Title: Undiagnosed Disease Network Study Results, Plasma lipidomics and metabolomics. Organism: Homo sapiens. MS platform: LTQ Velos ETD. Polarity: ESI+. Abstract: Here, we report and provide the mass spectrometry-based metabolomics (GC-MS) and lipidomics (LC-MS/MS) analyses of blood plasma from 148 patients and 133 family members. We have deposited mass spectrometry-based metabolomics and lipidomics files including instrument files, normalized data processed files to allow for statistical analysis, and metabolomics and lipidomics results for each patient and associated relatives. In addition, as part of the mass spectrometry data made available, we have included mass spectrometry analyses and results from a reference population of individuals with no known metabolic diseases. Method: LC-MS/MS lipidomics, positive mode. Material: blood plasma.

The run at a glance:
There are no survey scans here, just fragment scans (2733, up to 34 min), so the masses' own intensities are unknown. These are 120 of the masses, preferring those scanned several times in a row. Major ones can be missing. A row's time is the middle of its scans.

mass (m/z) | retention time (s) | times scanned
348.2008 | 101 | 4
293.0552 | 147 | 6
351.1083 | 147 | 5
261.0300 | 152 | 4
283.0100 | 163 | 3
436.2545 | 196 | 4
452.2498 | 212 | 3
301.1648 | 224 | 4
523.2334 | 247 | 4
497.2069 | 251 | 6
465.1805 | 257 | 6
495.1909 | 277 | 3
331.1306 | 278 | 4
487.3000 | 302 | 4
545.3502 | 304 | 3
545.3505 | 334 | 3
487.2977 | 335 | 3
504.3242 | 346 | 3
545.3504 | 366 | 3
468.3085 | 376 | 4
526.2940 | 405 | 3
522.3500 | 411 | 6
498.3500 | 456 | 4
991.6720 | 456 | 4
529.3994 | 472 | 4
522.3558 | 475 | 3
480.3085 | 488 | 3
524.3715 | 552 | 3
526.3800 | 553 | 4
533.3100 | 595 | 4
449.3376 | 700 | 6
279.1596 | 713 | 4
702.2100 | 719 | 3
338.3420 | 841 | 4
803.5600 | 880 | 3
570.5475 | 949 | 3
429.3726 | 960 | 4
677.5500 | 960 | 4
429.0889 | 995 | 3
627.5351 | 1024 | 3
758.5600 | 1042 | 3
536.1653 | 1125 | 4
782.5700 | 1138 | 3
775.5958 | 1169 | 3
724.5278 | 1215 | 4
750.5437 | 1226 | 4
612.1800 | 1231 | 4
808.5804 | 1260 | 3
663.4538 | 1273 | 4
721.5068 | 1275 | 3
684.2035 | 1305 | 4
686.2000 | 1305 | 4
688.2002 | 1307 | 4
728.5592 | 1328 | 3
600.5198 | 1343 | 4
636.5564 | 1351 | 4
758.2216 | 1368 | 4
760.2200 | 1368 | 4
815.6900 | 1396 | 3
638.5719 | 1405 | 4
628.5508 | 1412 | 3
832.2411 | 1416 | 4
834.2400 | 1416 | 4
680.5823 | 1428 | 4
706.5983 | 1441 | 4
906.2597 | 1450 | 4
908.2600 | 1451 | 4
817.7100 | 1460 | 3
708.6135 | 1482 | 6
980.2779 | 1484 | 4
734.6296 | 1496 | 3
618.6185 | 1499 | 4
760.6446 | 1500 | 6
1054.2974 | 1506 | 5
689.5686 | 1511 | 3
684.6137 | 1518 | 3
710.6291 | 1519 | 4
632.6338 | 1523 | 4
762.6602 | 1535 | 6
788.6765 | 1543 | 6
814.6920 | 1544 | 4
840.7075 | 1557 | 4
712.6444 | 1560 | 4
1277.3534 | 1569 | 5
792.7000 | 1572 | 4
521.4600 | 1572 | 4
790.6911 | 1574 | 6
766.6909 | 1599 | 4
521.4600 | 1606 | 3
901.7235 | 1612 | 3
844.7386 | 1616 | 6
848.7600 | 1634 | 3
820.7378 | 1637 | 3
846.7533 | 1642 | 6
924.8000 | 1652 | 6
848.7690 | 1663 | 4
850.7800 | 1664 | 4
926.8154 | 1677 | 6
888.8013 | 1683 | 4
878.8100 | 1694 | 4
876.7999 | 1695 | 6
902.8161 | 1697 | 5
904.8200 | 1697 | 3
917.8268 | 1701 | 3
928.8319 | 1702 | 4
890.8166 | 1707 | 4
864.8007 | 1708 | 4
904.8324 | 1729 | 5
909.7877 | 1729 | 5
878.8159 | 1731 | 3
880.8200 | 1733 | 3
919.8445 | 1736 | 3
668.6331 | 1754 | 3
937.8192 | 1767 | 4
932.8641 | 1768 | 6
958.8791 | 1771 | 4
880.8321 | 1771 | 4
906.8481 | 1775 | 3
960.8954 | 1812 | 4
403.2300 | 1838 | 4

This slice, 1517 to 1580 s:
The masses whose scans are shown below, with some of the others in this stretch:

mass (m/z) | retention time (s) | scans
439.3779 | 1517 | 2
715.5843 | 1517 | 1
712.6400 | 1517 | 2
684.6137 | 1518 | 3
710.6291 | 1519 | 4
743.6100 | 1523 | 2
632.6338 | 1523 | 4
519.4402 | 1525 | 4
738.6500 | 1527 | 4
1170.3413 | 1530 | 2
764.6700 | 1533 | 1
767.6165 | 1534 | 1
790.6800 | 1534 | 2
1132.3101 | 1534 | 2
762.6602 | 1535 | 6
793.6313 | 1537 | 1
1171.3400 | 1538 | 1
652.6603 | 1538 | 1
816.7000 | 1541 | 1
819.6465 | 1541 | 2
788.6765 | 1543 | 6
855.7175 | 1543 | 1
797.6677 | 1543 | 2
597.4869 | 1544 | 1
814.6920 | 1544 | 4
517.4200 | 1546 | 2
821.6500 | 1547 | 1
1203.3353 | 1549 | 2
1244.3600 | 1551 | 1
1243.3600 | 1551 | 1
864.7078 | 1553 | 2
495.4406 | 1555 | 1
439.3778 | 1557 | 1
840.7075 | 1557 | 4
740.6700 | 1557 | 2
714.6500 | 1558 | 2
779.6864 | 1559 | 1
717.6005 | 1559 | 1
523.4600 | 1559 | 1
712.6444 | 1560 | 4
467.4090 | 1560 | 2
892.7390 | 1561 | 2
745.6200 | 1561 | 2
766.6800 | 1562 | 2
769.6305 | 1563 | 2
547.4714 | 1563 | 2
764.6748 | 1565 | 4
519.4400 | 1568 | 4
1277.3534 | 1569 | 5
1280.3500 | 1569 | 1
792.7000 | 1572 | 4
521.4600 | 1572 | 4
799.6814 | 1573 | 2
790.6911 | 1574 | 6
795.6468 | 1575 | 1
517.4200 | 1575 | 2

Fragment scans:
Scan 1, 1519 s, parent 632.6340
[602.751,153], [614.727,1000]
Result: Ion formula probably C42H82NO2+. A better scan would help confirm this. Some main peaks are unassigned, so the spectrum may be mixed.

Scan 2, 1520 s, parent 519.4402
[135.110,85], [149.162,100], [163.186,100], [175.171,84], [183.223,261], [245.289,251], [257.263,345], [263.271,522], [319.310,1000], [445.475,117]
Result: Ion formula probably C33H59O4+. A better scan would help confirm this.

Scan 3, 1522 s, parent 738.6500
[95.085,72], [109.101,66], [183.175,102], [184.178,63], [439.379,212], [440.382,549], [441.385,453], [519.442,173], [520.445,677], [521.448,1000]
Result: Fragments with one fitting formula: 109.101 C8H13+, 95.085 C7H11+.

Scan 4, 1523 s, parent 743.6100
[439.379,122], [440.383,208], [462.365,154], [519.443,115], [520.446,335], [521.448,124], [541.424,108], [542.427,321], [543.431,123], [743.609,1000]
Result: Not annotated.

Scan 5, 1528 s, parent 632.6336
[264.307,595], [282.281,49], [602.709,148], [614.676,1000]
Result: Ion formula probably C42H82NO2+. A better scan would help confirm this. Some main peaks are unassigned, so the spectrum may be mixed.

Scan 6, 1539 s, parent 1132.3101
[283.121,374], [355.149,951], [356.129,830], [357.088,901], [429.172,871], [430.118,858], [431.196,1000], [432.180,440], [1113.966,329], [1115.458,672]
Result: Reads as siloxane background ion. A better scan would help confirm this. (p = 0.92)

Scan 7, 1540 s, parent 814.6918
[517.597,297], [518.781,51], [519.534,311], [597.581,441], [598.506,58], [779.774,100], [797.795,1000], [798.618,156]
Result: The ion is C51H92NO6+. A better scan would help confirm this. Some main peaks are unassigned, so the spectrum may be mixed.

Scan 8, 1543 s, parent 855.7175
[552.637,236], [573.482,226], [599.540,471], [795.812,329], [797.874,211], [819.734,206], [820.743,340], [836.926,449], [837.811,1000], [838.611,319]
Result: Ion formula probably C53H95N2O6+. This ion alone may not settle the call.

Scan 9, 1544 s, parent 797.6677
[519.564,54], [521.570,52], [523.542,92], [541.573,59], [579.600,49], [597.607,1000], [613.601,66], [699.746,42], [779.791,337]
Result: Ion formula probably C51H89O6+. This ion alone may not settle the call.

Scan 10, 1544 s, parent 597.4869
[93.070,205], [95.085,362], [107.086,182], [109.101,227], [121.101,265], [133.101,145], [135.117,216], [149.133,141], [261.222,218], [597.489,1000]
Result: C39H65O4+; most likely C39H66O5 as [M+H-H2O]+. No structure assigned. (p = 0.88).
Assigned peaks:
93.070 C7H9+
95.085 C7H11+
107.086 C8H11+
109.101 C8H13+
121.101 C9H13+
133.101 C10H13+
135.117 C10H15+
149.133 C11H17+
261.222 C18H29O+
597.489 precursor

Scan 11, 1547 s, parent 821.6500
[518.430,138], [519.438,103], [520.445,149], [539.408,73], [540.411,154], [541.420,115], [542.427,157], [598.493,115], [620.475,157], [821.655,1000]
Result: Ion formula probably C51H88NaO6+. What was isolated is the M+2 isotope of that ion. (p = 0.72)

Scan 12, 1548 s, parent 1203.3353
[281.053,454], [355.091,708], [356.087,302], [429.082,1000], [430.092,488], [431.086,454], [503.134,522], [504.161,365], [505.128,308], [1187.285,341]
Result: Reads as siloxane background ion. A better scan would help confirm this. (p = 0.93)

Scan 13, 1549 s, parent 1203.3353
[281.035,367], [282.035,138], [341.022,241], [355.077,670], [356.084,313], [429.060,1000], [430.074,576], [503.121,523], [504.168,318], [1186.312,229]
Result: Reads as siloxane background ion. A better scan would help confirm this. (p = 0.93)

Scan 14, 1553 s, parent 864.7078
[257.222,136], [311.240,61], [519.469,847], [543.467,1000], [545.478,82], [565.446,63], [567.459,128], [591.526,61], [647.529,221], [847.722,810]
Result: Ion formula probably C55H94NO6+.

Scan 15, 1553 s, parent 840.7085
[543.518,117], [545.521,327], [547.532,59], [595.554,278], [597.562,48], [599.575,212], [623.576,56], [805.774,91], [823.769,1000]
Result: Ion formula probably C53H94NO6+. A better scan would help confirm this. Some main peaks are unassigned, so the spectrum may be mixed.

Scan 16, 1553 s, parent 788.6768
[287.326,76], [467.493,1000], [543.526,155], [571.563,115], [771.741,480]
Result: The ion is C49H90NO6+. A better scan would help confirm this.

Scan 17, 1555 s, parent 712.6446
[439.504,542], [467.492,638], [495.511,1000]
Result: Ion formula probably C43H86NO6+. A better scan would help confirm this.

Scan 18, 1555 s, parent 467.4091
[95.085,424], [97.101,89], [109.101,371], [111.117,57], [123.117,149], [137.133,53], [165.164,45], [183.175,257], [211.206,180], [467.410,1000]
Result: Ion formula probably C29H55O4+. (p = 0.66). Likely class: Glycerolipids.
Assigned peaks:
95.085 C7H11+
97.101 C7H13+
109.101 C8H13+
111.117 C8H15+
123.117 C9H15+
137.133 C10H17+
165.164 C12H21+
183.175 C12H23O+
211.206 C14H27O+
467.410 precursor

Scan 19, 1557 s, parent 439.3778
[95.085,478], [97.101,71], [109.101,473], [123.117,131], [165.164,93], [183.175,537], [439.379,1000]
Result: Ion formula probably C27H51O4+. (p = 0.80).
Assigned peaks:
95.085 C7H11+
97.101 C7H13+
109.101 C8H13+
123.117 C9H15+
165.164 C12H21+
183.175 C12H23O+
439.379 precursor

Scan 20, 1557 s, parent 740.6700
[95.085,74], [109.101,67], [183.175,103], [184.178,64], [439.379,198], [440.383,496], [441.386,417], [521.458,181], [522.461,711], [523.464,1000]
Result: Ion formula probably C45H88NO6+. What was isolated is the M+2 isotope of that ion.

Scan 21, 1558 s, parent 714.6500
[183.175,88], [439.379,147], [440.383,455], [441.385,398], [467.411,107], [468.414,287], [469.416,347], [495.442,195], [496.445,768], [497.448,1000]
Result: Ion formula probably C43H86NO6+. What was isolated is the M+2 isotope of that ion.

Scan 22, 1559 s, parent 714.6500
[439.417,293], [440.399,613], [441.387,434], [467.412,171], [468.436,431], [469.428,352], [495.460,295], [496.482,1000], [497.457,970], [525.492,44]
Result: Ion formula probably C43H86NO6+. What was isolated is the M+2 isotope of that ion.

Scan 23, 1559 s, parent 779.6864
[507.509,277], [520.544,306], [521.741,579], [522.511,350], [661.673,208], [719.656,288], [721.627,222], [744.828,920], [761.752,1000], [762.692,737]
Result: Ion formula probably C47H91N2O6+. This ion alone may not settle the call.

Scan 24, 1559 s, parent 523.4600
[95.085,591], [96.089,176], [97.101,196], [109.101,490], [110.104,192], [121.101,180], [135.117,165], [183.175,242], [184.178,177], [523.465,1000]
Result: Fragments with one fitting formula: 135.117 C10H15+, 121.101 C9H13+, 109.101 C8H13+, 97.101 C7H13+, 95.085 C7H11+.

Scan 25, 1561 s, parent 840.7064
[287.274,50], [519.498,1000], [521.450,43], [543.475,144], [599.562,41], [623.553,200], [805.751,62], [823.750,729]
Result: Ion formula probably C53H94NO6+.

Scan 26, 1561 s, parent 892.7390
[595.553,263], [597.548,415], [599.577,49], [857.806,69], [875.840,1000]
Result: Ion formula probably C57H98NO6+. Some main peaks are unassigned, so the spectrum may be mixed.

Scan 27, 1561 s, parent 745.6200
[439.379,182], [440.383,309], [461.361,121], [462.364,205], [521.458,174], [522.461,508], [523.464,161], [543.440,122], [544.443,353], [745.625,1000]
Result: Not annotated.

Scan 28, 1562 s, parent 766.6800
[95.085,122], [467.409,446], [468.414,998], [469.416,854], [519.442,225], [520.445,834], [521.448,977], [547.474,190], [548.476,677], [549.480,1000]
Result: The ion is C47H90NO6+. What was isolated is the M+2 isotope of that ion.

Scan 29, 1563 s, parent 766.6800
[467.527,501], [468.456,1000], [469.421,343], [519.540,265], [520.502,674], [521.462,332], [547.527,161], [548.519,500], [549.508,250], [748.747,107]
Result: Ion formula probably C47H90NO6+. What was isolated is the M+2 isotope of that ion.

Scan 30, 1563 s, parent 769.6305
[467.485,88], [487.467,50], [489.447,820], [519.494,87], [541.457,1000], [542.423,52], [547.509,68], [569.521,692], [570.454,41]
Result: The ion is C47H86NaO6+. A better scan would help confirm this.

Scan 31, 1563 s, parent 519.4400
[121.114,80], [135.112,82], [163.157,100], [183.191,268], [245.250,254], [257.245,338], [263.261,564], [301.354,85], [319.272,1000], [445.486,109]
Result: The ion is C33H59O4+. A better scan would help confirm this.

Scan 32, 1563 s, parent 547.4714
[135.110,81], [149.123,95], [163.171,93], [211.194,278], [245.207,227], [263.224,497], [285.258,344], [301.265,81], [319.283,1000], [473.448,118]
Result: The ion is C35H63O4+. A better scan would help confirm this.

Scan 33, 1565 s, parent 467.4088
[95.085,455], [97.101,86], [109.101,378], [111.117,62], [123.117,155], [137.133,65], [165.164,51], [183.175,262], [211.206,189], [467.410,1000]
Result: Ion formula probably C29H55O4+. (p = 0.66).
Assigned peaks:
95.085 C7H11+
97.101 C7H13+
109.101 C8H13+
111.117 C8H15+
123.117 C9H15+
137.133 C10H17+
165.164 C12H21+
183.175 C12H23O+
211.206 C14H27O+
467.410 precursor

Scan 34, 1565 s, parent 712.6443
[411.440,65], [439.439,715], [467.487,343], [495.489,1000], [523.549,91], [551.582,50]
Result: The ion is C43H86NO6+. A better scan would help confirm this.

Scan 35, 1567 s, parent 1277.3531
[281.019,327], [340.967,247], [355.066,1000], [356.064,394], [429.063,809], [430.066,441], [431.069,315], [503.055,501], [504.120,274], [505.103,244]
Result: Reads as siloxane background ion. A better scan would help confirm this. (p = 0.93)

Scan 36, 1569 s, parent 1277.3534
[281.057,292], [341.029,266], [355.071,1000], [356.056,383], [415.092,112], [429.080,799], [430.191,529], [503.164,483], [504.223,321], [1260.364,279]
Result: Reads as siloxane background ion. A better scan would help confirm this. (p = 0.93)

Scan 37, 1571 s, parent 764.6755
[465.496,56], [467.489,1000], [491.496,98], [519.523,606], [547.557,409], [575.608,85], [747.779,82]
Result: The ion is C47H90NO6+. A better scan would help confirm this.

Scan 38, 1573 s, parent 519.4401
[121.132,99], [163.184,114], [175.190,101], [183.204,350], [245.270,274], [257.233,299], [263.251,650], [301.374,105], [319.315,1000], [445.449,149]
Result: The ion is C33H59O4+. A better scan would help confirm this.

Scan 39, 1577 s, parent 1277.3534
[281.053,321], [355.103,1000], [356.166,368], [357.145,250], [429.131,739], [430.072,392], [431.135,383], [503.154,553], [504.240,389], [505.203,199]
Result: Reads as siloxane background ion. A better scan would help confirm this. (p = 0.93)

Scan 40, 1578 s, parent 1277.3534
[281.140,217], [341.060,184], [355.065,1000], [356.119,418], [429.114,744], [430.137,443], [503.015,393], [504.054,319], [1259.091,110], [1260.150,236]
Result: Reads as siloxane background ion. A better scan would help confirm this. (p = 0.93)

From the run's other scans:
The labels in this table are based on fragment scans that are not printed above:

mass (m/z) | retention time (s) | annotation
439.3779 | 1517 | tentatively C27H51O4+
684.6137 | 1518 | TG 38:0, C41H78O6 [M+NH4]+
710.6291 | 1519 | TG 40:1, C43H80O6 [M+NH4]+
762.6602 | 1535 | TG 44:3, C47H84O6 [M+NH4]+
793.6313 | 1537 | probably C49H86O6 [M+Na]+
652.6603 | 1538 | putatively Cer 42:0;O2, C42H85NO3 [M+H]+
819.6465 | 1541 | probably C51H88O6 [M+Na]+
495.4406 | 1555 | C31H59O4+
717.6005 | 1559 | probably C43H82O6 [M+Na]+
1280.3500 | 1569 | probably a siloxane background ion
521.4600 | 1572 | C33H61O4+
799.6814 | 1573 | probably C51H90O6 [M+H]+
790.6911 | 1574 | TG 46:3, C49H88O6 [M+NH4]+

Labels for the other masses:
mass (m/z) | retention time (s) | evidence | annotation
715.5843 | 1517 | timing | probably [M+Na]+ of the molecule that gives 710.6291 (TG 40:1)
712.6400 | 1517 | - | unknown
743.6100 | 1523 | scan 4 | unknown
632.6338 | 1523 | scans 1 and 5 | tentatively C42H82NO2+ (the spectrum may be mixed)
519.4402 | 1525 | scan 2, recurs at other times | tentatively C33H59O4+ (perhaps background, or a peak's tail)
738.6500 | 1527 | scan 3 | unknown
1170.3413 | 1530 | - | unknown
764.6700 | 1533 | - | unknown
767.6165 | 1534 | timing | probably [M+Na]+ of the molecule that gives 762.6602 (TG 44:3)
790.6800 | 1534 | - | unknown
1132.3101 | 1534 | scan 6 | probably a siloxane background ion
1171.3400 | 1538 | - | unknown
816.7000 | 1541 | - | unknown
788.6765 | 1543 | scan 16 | probably C49H90NO6+
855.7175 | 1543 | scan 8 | tentatively C53H95N2O6+
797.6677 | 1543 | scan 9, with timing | probably [M+H]+ of the molecule that gives 819.6465 (C51H88O6)
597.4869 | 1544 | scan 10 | probably C39H66O5 [M+H-H2O]+
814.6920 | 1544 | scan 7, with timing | probably [M+NH4]+ of the molecule that gives 819.6465 (C51H88O6)
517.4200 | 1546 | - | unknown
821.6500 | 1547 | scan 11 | perhaps an isotope peak of C51H88NaO6+
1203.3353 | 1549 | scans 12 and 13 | probably a siloxane background ion
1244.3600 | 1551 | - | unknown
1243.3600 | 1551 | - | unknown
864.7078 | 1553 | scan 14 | tentatively C55H94NO6+
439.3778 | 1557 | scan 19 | tentatively C27H51O4+
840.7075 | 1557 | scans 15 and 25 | tentatively C53H94NO6+ (the spectrum may be mixed)
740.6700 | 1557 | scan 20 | perhaps an isotope peak of C45H88NO6+
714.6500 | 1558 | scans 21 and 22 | perhaps an isotope peak of C43H86NO6+
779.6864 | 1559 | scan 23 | tentatively C47H91N2O6+
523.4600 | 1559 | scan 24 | unknown
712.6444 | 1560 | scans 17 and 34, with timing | probably [M+NH4]+ of the molecule that gives 717.6005 (C43H82O6)
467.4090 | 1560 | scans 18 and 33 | tentatively C29H55O4+
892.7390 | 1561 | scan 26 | tentatively C57H98NO6+ (the spectrum may be mixed)
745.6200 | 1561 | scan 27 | unknown
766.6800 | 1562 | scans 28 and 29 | perhaps an isotope peak of C47H90NO6+
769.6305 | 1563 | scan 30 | probably C47H86NaO6+
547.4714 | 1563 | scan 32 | probably C35H63O4+
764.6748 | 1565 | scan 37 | probably C47H90NO6+
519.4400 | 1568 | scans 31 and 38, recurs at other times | probably C33H59O4+ (perhaps background, or a peak's tail)
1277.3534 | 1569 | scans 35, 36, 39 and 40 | probably a siloxane background ion
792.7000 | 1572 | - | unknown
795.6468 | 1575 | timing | probably [M+Na]+ of the molecule that gives 790.6911 (TG 46:3)
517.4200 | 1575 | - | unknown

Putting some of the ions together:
- At 1519 s, 2 masses probably come from one molecule, TG 40:1 (C43H80O6): 710.6291 [M+NH4]+ and 715.5843 [M+Na]+.
- At 1535 s, 2 masses probably come from one molecule, TG 44:3 (C47H84O6): 762.6602 [M+NH4]+ and 767.6165 [M+Na]+.
- At 1541 s, 3 masses probably come from one molecule, C51H88O6: 819.6465 [M+Na]+, 797.6677 [M+H]+ and 814.6920 [M+NH4]+.
- At 1559 s, 2 masses probably come from one molecule, C43H82O6: 717.6005 [M+Na]+ and 712.6444 [M+NH4]+.
- At 1574 s, 2 masses probably come from one molecule, TG 46:3 (C49H88O6): 790.6911 [M+NH4]+ and 795.6468 [M+Na]+.